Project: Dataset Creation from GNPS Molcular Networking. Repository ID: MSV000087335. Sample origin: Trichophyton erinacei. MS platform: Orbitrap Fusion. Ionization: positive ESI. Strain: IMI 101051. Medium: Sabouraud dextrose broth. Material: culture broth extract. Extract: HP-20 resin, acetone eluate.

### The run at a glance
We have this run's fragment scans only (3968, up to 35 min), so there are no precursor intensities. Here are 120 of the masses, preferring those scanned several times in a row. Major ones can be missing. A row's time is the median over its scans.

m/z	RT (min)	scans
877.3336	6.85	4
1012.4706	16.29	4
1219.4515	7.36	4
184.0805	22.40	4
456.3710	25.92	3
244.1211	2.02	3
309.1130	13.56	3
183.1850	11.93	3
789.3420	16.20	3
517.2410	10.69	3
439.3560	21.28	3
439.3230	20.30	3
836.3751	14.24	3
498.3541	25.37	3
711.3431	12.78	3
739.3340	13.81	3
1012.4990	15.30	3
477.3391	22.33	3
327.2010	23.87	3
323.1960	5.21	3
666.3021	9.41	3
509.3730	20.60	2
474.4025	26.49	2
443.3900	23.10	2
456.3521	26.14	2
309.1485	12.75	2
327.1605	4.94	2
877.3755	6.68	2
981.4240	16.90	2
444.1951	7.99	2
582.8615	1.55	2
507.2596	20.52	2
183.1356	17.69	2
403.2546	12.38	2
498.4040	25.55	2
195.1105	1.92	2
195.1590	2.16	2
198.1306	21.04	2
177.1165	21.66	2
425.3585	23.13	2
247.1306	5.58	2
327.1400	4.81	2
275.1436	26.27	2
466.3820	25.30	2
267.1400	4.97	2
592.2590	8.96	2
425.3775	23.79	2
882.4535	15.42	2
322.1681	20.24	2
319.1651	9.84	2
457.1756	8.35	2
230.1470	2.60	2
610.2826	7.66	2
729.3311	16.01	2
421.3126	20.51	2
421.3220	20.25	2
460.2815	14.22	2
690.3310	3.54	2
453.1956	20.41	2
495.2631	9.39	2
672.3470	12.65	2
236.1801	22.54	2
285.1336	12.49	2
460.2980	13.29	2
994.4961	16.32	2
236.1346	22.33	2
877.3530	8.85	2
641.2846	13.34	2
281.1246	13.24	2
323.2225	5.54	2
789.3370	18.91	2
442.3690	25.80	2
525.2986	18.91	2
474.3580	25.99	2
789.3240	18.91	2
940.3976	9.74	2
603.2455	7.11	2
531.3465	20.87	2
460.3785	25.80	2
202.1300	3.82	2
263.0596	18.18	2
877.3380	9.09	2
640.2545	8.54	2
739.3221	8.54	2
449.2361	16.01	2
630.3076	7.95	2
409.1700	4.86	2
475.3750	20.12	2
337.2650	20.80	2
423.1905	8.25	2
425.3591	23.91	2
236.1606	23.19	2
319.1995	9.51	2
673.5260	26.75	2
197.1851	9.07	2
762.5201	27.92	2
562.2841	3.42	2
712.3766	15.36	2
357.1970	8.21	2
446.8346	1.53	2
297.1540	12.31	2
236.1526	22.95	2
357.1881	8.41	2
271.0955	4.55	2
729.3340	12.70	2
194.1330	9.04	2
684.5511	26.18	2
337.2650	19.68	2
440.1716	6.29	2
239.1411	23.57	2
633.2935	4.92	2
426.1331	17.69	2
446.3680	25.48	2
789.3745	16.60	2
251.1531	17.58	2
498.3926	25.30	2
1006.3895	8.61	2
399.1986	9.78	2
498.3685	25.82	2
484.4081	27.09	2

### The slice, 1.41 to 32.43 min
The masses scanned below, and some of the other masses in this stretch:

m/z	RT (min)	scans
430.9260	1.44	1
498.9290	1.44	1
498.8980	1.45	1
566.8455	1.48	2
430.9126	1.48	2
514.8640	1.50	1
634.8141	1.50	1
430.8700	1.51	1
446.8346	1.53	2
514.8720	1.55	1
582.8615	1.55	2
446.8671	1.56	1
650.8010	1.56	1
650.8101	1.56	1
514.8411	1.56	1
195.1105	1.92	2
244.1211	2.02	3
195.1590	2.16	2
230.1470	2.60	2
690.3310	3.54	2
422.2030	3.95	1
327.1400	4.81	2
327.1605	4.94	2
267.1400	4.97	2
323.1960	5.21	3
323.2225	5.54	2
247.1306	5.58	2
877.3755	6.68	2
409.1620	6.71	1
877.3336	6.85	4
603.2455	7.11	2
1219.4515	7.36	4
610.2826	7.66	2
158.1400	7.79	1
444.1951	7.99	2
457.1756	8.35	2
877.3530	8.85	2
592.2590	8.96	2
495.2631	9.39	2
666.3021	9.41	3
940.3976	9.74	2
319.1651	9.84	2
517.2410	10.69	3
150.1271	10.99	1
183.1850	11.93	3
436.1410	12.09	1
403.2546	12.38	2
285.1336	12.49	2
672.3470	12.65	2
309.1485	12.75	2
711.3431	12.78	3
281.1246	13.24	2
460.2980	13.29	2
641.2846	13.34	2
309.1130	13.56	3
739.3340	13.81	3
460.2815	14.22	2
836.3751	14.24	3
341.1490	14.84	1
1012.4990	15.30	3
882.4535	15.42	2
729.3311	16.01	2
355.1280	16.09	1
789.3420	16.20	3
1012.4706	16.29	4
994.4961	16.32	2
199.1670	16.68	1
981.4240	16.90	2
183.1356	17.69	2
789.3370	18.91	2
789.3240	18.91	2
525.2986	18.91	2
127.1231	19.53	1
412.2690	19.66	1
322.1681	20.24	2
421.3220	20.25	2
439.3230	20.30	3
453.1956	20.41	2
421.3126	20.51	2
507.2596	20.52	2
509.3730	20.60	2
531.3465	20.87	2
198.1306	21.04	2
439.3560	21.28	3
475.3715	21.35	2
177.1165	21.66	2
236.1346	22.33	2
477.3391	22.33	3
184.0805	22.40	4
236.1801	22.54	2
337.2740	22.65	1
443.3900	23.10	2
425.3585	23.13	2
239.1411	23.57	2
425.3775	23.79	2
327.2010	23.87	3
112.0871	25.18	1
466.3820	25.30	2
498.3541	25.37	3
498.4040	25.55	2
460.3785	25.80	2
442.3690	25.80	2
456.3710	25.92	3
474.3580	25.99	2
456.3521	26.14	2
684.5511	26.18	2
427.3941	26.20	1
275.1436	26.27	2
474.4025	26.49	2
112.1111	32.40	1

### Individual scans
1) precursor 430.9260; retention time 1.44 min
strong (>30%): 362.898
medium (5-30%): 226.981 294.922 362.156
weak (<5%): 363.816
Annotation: Reads as inorganic or metal-containing ion. (p = 0.65)

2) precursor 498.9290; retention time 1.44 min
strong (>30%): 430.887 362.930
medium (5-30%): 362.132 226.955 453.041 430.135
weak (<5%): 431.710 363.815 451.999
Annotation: Reads as inorganic or metal-containing ion. (p = 0.65)

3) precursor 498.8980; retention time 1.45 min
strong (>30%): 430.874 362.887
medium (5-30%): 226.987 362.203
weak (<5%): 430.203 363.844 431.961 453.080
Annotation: Reads as salt cluster ion. (p = 0.65)

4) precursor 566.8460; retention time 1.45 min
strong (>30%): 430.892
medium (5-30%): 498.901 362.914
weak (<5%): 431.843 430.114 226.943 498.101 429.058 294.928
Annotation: Reads as inorganic or metal-containing ion. (p = 0.65)

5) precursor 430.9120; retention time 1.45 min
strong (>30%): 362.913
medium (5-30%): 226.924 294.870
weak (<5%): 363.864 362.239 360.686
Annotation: Reads as salt cluster ion. (p = 0.65)

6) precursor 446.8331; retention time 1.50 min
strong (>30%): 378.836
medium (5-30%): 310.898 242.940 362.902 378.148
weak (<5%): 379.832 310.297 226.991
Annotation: Reads as inorganic or metal-containing ion. (p = 0.65)

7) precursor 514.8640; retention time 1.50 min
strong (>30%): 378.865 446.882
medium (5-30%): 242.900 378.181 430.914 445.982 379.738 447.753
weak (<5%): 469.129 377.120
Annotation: Reads as inorganic or metal-containing ion. (p = 0.65)

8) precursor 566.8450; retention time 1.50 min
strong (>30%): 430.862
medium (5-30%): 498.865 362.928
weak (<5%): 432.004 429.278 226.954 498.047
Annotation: Reads as inorganic or metal-containing ion. (p = 0.65)

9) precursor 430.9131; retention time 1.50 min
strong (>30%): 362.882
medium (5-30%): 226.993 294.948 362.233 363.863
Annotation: Reads as salt cluster ion. (p = 0.65)

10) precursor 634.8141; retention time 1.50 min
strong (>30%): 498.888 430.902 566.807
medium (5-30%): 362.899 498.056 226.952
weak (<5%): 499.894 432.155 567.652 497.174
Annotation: Reads as inorganic or metal-containing ion. (p = 0.65)

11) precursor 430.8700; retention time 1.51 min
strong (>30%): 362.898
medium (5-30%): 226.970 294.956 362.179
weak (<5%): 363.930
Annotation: Reads as inorganic or metal-containing ion. (p = 0.65)

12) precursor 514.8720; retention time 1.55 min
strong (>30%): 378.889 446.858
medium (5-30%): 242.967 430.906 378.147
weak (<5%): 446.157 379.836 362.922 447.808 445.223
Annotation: Reads as inorganic or metal-containing ion. (p = 0.65)

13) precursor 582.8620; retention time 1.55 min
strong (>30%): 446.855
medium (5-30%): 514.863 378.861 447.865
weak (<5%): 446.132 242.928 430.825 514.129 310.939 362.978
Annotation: Reads as inorganic or metal-containing ion. (p = 0.65)

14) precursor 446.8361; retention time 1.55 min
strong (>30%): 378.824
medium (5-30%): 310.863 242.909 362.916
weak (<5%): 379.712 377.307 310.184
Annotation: Reads as inorganic or metal-containing ion. (p = 0.65)

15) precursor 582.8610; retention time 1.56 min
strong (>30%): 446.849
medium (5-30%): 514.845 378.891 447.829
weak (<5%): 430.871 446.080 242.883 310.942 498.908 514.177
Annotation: Reads as inorganic or metal-containing ion. (p = 0.65)

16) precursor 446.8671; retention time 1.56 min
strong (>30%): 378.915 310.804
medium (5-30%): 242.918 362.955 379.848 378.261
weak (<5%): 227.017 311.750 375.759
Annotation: Reads as inorganic or metal-containing ion. (p = 0.65)

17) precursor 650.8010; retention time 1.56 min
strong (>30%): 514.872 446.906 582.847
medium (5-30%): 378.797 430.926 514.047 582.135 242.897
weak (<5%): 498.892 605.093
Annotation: Reads as inorganic or metal-containing ion. (p = 0.65)

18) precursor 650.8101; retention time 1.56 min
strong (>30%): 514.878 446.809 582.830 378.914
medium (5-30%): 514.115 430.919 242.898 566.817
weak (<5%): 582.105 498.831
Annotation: Reads as inorganic or metal-containing ion. (p = 0.65)

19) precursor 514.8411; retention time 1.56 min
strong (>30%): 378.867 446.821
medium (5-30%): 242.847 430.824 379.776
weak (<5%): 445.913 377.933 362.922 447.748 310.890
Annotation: Reads as inorganic or metal-containing ion. (p = 0.65)

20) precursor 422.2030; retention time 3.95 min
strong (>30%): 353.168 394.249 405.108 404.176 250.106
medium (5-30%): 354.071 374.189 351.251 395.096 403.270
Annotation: [M+H]+ of C18H22F3N9; best candidate, uncertain: CCNc1nc(Nc2cc(C(C)(C)n3nccn3)nn2C2CC2)ncc1C(F)(F)F. Some main peaks are unassigned, so the spectrum may be mixed.

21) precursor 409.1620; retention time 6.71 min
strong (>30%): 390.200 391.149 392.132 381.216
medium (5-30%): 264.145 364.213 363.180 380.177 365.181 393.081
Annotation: Best ion formula, uncertain: C18H20F3N6O2+. Some main peaks are unassigned, so the spectrum may be mixed.

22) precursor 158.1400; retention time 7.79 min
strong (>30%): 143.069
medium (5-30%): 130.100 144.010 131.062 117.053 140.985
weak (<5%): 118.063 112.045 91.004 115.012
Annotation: Best ion formula, uncertain: C6H16N5+. Some main peaks are unassigned, so the spectrum may be mixed.

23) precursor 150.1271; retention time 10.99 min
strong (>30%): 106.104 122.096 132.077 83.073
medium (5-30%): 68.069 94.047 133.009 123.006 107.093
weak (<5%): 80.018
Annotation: Best ion formula, uncertain: C10H16N+. Some main peaks are unassigned, so the spectrum may be mixed.

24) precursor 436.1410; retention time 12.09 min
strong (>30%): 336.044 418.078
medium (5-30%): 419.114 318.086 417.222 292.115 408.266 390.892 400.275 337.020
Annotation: Ion C22H22ClF3N3O+, likely [M+H]+ of C22H21ClF3N3O; structure open. Some main peaks are unassigned, so the spectrum may be mixed.

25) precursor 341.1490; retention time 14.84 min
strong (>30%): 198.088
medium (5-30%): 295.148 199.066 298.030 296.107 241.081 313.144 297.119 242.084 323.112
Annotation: Best ion formula, uncertain: C19H21N2O4+. (p = 0.54)

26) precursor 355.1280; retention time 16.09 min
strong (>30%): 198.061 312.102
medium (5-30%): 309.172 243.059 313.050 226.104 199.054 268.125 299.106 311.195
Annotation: Best ion formula, uncertain: C19H19N2O5+. This scan alone may not settle the call. Some main peaks are unassigned, so the spectrum may be mixed.

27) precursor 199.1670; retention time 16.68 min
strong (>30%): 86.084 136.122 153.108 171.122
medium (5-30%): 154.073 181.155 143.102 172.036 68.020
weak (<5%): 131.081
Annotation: Likely CC(C)(N=NC(C)(C)C(=N)N)C(=N)N (C8H18N6, [M+H]+). Some main peaks are unassigned, so the spectrum may be mixed.

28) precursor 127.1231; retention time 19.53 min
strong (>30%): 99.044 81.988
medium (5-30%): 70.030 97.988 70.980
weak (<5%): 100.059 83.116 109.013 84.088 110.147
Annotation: Best ion formula, uncertain: C7H15N2+. Some main peaks are unassigned, so the spectrum may be mixed.

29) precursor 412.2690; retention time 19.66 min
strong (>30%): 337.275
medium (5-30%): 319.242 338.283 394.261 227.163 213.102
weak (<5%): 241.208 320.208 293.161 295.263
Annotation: Best ion formula, uncertain: C22H38NO6+. (p = 0.58).
Fragment ions: 227.163 = C13H23O3+; 320.208 = C15H30NO6+; 337.275 = C21H37O3+; 394.261 = C22H36NO5+

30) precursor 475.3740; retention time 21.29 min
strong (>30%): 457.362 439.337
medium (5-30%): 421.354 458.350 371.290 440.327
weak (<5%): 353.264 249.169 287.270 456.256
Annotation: Best ion formula, uncertain: C25H51N2O6+. (p = 0.63).
Fragment ions: 371.290 = C20H39N2O4+; 421.354 = C23H49O6+; 457.362 = C25H49N2O5+; 458.350 = C25H48NO6+

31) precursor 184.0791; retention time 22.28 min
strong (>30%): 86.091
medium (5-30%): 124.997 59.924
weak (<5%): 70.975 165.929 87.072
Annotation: Best ion formula, uncertain: C9H14NOS+. Some main peaks are unassigned, so the spectrum may be mixed.

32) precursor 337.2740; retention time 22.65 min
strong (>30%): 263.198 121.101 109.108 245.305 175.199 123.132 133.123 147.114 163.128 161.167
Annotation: [M+H]+ of C21H36O3; best candidate, uncertain: Pregnanetriol, CC(O)C1(O)CCC2C3CCC4CC(O)CCC4(C)C3CCC21C. Some main peaks are unassigned, so the spectrum may be mixed.

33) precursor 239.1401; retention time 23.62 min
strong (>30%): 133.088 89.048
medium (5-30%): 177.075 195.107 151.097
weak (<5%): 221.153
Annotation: [M+H]+ of C12H18N2O3; best candidate, uncertain: Secobarbital, C=CCC1(C(C)CCC)C(O)=NC(=O)N=C1O. (p = 0.69).
Possible structures for C12H18N2O3 [M+H]+ (probability): 0.69 Secobarbital, C=CCC1(C(C)CCC)C(O)=NC(=O)N=C1O; 0.31 none of these

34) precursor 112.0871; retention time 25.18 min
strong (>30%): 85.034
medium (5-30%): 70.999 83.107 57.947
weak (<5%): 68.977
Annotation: Best ion formula, uncertain: C5H10N3+. Some main peaks are unassigned, so the spectrum may be mixed.

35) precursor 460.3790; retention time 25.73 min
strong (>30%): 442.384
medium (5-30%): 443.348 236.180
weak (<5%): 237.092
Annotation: Best ion formula, uncertain: C29H50NO3+. Some main peaks are unassigned, so the spectrum may be mixed.

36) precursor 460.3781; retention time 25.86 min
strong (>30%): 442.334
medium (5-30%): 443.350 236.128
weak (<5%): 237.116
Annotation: Best ion formula, uncertain: C29H50NO3+. Some main peaks are unassigned, so the spectrum may be mixed.

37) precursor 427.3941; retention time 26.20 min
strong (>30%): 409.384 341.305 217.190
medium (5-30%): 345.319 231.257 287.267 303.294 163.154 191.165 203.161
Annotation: Best ion formula, uncertain: C30H51O+. Some main peaks are unassigned, so the spectrum may be mixed.

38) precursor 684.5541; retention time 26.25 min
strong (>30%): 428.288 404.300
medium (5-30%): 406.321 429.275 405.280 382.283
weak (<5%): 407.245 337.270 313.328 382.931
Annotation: Best ion formula, uncertain: C43H74NO5+.

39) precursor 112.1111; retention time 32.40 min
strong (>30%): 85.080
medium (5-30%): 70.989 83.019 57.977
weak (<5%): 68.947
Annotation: Best ion formula, uncertain: C7H14N+. Some main peaks are unassigned, so the spectrum may be mixed.

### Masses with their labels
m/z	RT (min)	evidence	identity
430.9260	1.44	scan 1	probably an inorganic or metal-containing ion
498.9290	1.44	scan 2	probably an inorganic or metal-containing ion
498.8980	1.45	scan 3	probably a salt cluster ion
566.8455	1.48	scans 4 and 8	probably an inorganic or metal-containing ion
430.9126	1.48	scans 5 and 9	probably a salt cluster ion
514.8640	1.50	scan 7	probably an inorganic or metal-containing ion
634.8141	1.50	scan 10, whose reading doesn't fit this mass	not assigned
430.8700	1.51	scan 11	probably an inorganic or metal-containing ion
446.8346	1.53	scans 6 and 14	probably an inorganic or metal-containing ion
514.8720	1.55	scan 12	probably an inorganic or metal-containing ion
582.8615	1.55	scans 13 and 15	probably an inorganic or metal-containing ion
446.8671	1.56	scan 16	probably an inorganic or metal-containing ion
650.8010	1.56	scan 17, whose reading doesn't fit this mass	not assigned
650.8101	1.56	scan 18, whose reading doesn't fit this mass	not assigned
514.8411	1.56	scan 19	probably an inorganic or metal-containing ion
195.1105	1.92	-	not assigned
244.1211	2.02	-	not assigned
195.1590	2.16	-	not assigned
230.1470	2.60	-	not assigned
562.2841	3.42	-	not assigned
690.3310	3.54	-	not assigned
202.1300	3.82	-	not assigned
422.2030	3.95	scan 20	tentatively CCNc1nc(Nc2cc(C(C)(C)n3nccn3)nn2C2CC2)ncc1C(F)(F)F, C18H22F3N9 [M+H]+ (the spectrum may be mixed)
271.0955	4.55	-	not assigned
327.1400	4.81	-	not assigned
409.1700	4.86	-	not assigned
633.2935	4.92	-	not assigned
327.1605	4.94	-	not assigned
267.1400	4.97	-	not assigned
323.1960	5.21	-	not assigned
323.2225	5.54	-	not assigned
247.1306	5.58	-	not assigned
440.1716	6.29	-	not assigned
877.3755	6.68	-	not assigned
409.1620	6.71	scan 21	tentatively C18H20F3N6O2+ (the spectrum may be mixed)
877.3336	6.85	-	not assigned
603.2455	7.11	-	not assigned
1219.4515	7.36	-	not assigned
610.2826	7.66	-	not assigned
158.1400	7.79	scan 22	tentatively C6H16N5+ (the spectrum may be mixed)
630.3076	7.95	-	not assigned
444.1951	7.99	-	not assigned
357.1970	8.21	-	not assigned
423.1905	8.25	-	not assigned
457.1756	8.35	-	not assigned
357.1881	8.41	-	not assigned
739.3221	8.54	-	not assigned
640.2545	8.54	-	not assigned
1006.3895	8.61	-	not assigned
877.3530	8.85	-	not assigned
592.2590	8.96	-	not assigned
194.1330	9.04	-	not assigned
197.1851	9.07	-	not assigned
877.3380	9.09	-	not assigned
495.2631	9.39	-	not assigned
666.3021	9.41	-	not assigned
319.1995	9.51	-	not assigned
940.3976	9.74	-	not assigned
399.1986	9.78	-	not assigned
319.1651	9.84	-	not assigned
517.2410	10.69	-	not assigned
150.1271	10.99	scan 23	tentatively C10H16N+ (the spectrum may be mixed)
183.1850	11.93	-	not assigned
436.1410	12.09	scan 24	probably C22H21ClF3N3O [M+H]+ (the spectrum may be mixed)
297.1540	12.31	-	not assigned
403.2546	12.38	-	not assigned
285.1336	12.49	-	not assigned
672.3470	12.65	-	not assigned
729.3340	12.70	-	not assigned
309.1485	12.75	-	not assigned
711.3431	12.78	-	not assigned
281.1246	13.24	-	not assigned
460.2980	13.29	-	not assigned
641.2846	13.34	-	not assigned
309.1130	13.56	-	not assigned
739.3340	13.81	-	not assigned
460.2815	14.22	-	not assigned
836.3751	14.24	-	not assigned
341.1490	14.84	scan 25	tentatively C19H21N2O4+
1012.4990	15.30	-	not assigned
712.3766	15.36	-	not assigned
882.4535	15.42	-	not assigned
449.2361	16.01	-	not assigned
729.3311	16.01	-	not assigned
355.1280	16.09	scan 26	tentatively C19H19N2O5+ (the spectrum may be mixed)
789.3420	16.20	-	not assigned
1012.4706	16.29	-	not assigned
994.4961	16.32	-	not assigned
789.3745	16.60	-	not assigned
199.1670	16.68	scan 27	likely CC(C)(N=NC(C)(C)C(=N)N)C(=N)N, C8H18N6 [M+H]+ (the spectrum may be mixed)
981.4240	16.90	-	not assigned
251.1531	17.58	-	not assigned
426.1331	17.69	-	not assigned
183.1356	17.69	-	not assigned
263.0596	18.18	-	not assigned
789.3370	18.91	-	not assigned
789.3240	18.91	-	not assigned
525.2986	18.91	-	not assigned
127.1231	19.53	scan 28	tentatively C7H15N2+ (the spectrum may be mixed)
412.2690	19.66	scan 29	tentatively C22H38NO6+
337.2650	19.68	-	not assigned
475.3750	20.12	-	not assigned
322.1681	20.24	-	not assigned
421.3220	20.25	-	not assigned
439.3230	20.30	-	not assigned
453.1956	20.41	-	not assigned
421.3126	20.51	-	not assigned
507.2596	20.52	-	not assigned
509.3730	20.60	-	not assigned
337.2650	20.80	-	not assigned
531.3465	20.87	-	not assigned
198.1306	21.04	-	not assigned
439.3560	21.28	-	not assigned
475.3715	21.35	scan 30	tentatively C25H51N2O6+
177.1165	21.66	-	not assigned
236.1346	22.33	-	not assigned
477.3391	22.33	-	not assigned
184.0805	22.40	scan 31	tentatively C9H14NOS+ (the spectrum may be mixed)
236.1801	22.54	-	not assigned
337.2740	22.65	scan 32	tentatively Pregnanetriol, C21H36O3 [M+H]+ (the spectrum may be mixed)
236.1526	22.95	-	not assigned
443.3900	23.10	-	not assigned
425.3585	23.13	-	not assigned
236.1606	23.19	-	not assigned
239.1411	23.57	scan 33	tentatively Secobarbital, C12H18N2O3 [M+H]+
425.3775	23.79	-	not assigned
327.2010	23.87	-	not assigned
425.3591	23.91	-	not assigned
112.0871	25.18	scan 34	tentatively C5H10N3+ (the spectrum may be mixed)
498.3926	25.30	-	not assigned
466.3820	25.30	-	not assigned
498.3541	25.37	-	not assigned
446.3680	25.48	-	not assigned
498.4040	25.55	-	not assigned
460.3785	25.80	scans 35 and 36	tentatively C29H50NO3+ (the spectrum may be mixed)
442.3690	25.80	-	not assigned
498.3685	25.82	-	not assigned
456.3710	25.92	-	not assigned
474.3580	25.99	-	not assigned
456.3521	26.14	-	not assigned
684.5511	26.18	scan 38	tentatively C43H74NO5+
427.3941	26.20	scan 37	tentatively C30H51O+ (the spectrum may be mixed)
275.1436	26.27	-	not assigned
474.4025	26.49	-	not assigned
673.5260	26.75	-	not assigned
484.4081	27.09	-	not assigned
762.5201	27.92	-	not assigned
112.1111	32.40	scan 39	tentatively C7H14N+ (the spectrum may be mixed)